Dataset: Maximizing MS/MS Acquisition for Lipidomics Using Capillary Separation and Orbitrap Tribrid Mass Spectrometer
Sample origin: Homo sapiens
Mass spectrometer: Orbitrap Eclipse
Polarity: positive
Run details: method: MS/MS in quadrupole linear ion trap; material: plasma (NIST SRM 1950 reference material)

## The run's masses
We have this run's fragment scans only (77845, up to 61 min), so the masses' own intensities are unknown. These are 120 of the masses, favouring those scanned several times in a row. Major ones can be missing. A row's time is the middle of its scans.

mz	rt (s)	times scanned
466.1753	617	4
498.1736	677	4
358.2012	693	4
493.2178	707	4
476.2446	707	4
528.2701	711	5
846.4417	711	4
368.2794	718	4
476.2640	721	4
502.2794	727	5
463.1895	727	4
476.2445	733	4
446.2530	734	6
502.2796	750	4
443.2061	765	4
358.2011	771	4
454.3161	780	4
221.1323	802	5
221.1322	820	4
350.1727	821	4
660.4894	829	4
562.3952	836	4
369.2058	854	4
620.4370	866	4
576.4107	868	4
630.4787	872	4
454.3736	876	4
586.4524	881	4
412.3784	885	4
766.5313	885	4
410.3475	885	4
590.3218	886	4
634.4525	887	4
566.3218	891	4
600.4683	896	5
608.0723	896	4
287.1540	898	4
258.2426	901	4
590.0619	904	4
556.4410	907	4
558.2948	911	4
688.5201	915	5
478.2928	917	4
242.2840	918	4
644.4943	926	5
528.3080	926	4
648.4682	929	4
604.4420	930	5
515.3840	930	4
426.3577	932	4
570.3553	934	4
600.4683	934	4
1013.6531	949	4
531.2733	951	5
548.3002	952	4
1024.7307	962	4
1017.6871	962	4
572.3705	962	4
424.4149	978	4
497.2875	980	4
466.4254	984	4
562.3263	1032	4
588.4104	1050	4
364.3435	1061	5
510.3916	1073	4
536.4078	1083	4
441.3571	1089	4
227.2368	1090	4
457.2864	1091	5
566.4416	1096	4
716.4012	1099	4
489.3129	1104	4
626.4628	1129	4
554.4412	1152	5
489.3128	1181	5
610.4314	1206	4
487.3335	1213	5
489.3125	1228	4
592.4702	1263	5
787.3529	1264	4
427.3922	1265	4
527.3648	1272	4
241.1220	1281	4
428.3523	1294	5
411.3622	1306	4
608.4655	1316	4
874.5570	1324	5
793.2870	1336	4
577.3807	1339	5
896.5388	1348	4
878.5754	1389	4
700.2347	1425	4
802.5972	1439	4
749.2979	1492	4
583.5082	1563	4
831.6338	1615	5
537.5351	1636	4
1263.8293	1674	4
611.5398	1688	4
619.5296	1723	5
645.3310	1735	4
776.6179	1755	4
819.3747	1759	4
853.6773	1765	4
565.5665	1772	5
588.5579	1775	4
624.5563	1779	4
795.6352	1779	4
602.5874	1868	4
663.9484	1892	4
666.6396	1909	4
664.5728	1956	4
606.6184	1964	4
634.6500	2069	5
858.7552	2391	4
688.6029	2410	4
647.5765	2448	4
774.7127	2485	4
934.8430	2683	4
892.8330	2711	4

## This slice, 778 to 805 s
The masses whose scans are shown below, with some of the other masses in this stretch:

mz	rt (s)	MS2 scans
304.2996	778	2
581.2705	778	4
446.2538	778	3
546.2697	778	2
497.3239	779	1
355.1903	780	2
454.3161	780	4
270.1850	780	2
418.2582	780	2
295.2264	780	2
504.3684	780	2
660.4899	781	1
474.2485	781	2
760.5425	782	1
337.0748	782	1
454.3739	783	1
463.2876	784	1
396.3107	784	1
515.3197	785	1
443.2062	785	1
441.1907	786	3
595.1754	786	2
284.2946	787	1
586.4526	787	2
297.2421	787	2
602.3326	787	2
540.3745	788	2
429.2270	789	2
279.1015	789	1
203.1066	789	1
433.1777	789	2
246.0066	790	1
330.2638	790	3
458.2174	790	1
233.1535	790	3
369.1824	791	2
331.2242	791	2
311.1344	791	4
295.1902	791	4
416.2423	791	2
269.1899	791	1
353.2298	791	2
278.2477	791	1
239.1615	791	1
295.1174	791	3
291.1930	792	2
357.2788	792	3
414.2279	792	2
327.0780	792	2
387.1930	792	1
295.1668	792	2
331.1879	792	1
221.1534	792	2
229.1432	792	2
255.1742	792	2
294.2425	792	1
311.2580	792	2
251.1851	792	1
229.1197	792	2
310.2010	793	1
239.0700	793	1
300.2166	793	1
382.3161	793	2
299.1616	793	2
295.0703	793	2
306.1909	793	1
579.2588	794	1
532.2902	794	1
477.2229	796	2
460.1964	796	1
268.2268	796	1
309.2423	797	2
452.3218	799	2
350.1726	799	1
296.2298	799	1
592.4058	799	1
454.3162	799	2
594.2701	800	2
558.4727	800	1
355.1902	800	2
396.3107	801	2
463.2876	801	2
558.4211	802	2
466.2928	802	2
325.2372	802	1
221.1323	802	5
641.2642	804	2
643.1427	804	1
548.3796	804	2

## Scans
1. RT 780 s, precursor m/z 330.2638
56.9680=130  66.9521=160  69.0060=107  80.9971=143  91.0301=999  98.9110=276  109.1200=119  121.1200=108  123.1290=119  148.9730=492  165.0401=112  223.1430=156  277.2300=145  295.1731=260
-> Tentative composition C18H36NO4+. Some main peaks are unassigned, so the spectrum may be mixed.

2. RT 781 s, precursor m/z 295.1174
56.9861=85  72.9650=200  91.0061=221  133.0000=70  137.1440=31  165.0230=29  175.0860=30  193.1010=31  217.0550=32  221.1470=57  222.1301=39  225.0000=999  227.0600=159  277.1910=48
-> Likely siloxane background ion. This scan alone may not settle the call.

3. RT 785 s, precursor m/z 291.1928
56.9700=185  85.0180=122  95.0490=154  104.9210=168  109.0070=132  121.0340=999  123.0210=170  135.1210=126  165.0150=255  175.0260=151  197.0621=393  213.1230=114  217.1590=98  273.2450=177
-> Tentative composition C16H28NaO3+. Another ion of the same compound would help confirm this. Some main peaks are unassigned, so the spectrum may be mixed.

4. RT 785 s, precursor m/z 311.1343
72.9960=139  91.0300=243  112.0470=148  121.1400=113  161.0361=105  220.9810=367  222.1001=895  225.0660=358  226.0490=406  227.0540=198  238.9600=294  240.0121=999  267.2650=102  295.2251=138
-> Likely siloxane background ion. This scan alone may not settle the call.

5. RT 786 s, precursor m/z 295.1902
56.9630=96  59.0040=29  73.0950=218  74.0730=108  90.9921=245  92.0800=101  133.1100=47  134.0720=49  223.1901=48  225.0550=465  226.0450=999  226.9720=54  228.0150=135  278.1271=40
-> Likely siloxane background ion. This scan alone may not settle the call.

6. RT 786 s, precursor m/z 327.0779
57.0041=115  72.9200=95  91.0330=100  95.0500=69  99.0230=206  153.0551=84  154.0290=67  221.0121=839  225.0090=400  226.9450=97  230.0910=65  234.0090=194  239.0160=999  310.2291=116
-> Candidate ion formulas, none certain: C17H12FN2O4+, score 0.16. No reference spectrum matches.

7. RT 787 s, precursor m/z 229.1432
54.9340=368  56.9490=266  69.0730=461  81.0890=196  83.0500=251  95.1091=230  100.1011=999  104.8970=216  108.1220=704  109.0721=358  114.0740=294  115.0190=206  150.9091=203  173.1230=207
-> Precursor loses C5H7NO3 to 100.1011. No confident formula. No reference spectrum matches.

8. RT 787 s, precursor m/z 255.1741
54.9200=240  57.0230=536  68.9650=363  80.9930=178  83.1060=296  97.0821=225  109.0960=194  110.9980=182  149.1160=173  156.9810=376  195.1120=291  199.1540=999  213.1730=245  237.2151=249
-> No confident formula. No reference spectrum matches.

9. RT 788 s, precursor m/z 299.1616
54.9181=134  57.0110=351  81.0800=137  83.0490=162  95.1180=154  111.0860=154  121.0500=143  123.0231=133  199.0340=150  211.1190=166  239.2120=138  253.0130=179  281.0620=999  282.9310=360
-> Tentative composition C17H24NaO3+. Another ion of the same compound would help confirm this.

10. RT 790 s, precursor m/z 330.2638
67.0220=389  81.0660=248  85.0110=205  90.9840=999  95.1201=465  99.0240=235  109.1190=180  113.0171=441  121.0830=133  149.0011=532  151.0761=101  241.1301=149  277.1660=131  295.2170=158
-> Tentative composition C18H36NO4+. Some main peaks are unassigned, so the spectrum may be mixed.

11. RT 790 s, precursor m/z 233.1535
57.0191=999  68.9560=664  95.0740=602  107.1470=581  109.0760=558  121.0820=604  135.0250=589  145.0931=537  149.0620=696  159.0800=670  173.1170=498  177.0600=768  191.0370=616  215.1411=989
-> Tentative composition C15H21O2+. This spectrum alone may not be enough to confirm it.

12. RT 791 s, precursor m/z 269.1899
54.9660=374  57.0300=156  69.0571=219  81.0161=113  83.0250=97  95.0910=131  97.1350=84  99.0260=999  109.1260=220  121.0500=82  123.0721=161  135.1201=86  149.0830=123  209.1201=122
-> No confident formula. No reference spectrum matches.

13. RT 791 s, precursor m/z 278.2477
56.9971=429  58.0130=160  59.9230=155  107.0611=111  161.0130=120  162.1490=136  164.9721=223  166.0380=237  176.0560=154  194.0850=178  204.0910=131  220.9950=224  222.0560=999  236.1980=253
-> No confident formula. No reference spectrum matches.

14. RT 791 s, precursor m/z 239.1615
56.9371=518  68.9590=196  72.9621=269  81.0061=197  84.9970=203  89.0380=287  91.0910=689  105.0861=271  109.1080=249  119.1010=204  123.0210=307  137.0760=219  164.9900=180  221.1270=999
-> No confident formula. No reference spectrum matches.

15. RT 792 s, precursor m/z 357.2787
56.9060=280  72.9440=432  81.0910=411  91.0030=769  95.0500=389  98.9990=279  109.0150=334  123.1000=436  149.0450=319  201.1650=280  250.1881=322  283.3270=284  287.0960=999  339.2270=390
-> No confident formula. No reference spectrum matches.

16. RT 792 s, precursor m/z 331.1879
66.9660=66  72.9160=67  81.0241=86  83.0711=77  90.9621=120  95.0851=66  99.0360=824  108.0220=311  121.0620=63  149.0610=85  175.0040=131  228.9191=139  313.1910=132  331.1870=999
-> No confident formula. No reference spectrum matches.

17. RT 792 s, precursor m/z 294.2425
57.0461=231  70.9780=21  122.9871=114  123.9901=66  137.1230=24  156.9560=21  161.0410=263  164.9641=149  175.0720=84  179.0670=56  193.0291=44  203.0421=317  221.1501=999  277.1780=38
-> Tentative composition C18H32NO2+. Some main peaks are unassigned, so the spectrum may be mixed.

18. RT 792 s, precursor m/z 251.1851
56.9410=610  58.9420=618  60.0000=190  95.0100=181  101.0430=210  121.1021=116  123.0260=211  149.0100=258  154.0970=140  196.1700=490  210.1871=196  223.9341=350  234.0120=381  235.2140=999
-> No confident formula. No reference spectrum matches.

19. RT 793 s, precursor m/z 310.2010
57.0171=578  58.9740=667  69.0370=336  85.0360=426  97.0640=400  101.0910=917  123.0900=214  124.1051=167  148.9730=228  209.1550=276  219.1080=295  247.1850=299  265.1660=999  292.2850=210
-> Tentative composition C17H28NO4+. Some main peaks are unassigned, so the spectrum may be mixed.

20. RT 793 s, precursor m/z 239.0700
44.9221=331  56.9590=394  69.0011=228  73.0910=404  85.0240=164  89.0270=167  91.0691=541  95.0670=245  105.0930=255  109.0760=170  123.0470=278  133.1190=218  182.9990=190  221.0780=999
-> No confident formula. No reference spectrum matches.

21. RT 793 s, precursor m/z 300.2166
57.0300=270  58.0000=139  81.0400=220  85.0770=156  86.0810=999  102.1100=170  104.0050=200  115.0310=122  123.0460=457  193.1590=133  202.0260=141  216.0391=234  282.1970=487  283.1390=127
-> Tentative composition C16H30NO4+. This scan alone may not settle the call.

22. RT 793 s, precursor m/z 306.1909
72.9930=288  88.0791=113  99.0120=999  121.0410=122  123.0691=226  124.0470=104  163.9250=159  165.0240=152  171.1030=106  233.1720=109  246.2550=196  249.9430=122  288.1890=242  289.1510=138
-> No confident formula. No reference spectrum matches.

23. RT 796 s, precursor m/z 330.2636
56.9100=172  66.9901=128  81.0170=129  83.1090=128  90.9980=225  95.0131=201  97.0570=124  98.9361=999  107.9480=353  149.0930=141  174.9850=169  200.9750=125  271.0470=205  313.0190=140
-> Tentative composition C18H36NO4+. Some main peaks are unassigned, so the spectrum may be mixed.

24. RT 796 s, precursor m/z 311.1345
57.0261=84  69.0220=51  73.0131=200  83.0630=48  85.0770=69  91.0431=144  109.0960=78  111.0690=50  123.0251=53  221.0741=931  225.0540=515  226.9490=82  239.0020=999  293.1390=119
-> Likely siloxane background ion. This scan alone may not settle the call.

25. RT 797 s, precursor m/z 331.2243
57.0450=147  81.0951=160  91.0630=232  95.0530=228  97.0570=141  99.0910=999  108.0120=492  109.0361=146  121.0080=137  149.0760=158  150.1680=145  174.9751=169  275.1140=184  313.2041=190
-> No confident formula. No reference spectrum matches.

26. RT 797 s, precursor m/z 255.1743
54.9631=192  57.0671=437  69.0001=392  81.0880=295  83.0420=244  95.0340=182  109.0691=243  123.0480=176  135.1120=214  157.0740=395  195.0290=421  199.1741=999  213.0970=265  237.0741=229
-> No confident formula. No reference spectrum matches.

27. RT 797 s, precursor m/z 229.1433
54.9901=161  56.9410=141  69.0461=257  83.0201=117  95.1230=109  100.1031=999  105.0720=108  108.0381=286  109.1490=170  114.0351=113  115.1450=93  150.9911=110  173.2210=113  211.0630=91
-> Tentative composition C12H21O4+. Another ion of the same compound would help confirm this. Some main peaks are unassigned, so the spectrum may be mixed.

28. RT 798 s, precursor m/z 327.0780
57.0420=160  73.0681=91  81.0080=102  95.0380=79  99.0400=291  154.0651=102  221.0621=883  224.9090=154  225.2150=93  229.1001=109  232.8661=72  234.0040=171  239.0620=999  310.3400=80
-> Precursor loses H3PO4 to 229.1001. No confident formula. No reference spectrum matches.

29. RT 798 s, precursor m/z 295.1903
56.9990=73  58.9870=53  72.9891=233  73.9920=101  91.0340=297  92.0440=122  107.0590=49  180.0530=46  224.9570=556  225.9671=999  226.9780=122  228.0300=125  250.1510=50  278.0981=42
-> Tentative composition C17H27O4+. Another ion of the same compound would help confirm this. Some main peaks are unassigned, so the spectrum may be mixed.

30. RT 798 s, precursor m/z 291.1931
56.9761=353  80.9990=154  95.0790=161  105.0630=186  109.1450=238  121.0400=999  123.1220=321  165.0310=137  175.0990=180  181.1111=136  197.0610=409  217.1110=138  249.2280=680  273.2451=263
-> Ion formula C16H28NaO3+; adduct and structure open. Another ion of the same compound would help confirm this. Some main peaks are unassigned, so the spectrum may be mixed.

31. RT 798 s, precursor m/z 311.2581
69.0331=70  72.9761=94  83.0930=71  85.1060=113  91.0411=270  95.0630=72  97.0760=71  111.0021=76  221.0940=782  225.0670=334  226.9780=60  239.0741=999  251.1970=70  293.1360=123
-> No confident formula. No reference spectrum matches.

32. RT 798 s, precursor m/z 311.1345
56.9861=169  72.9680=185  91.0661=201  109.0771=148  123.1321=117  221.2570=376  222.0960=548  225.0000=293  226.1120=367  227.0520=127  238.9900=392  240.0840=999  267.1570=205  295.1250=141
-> Likely siloxane background ion. This scan alone may not settle the call.

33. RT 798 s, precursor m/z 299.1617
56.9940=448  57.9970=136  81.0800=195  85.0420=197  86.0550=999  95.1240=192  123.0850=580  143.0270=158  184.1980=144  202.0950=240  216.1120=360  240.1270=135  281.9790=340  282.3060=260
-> Tentative composition C17H24NaO3+. Another ion of the same compound would help confirm this. Some main peaks are unassigned, so the spectrum may be mixed.

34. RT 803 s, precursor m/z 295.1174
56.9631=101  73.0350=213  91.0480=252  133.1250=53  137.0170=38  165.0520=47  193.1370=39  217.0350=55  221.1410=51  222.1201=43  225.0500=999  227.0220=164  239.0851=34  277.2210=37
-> Likely siloxane background ion. This scan alone may not settle the call.

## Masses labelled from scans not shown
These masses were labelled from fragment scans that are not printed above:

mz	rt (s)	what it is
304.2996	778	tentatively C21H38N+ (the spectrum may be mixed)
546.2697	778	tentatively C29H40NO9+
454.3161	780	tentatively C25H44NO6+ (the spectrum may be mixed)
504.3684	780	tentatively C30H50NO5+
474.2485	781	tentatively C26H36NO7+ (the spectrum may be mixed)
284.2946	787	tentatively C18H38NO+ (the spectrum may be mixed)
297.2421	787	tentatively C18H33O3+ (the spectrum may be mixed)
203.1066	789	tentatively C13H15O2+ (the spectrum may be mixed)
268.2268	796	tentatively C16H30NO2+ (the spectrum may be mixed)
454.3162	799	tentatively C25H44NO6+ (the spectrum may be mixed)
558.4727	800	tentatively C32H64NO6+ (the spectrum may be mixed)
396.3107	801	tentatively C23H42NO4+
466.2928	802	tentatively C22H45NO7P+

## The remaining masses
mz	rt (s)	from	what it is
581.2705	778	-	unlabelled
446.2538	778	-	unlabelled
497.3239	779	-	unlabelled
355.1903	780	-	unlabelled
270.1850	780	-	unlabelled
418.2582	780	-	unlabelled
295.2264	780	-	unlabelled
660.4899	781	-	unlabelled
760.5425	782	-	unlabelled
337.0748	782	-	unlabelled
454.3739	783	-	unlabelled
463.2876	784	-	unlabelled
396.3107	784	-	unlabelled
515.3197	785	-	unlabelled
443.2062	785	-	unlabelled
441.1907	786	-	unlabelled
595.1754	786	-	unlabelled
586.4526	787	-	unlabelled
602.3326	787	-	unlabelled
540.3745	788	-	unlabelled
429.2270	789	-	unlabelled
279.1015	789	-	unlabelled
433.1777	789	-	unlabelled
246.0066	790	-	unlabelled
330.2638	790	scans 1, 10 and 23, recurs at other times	tentatively C18H36NO4+ (the spectrum may be mixed) (perhaps background, or a peak's tail)
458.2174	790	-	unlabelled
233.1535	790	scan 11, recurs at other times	tentatively C15H21O2+ (perhaps background, or a peak's tail)
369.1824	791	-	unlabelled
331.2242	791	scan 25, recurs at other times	unlabelled (perhaps background, or a peak's tail)
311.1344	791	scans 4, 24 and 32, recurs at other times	probably a siloxane background ion (perhaps background, or a peak's tail)
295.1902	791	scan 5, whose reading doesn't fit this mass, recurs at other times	unlabelled (perhaps background, or a peak's tail)
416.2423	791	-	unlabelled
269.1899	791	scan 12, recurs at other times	unlabelled (perhaps background, or a peak's tail)
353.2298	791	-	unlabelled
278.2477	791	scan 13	unlabelled
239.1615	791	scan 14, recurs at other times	unlabelled (perhaps background, or a peak's tail)
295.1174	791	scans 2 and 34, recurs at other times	probably a siloxane background ion (perhaps background, or a peak's tail)
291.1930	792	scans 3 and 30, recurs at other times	tentatively C16H28NaO3+ (the spectrum may be mixed) (perhaps background, or a peak's tail)
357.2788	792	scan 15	unlabelled
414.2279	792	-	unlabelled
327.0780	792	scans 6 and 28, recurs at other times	unlabelled (perhaps background, or a peak's tail)
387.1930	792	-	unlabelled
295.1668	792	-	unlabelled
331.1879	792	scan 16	unlabelled
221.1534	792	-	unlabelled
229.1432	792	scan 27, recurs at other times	tentatively C12H21O4+ (the spectrum may be mixed) (perhaps background, or a peak's tail)
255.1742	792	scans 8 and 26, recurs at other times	unlabelled (perhaps background, or a peak's tail)
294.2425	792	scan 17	tentatively C18H32NO2+ (the spectrum may be mixed)
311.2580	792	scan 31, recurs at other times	unlabelled (perhaps background, or a peak's tail)
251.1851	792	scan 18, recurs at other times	unlabelled (perhaps background, or a peak's tail)
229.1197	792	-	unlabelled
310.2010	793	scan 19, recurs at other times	tentatively C17H28NO4+ (the spectrum may be mixed) (perhaps background, or a peak's tail)
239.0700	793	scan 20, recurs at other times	unlabelled (perhaps background, or a peak's tail)
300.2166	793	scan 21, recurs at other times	tentatively C16H30NO4+ (perhaps background, or a peak's tail)
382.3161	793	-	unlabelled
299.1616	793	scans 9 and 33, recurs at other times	tentatively C17H24NaO3+ (perhaps background, or a peak's tail)
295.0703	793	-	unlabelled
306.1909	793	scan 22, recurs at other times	unlabelled (perhaps background, or a peak's tail)
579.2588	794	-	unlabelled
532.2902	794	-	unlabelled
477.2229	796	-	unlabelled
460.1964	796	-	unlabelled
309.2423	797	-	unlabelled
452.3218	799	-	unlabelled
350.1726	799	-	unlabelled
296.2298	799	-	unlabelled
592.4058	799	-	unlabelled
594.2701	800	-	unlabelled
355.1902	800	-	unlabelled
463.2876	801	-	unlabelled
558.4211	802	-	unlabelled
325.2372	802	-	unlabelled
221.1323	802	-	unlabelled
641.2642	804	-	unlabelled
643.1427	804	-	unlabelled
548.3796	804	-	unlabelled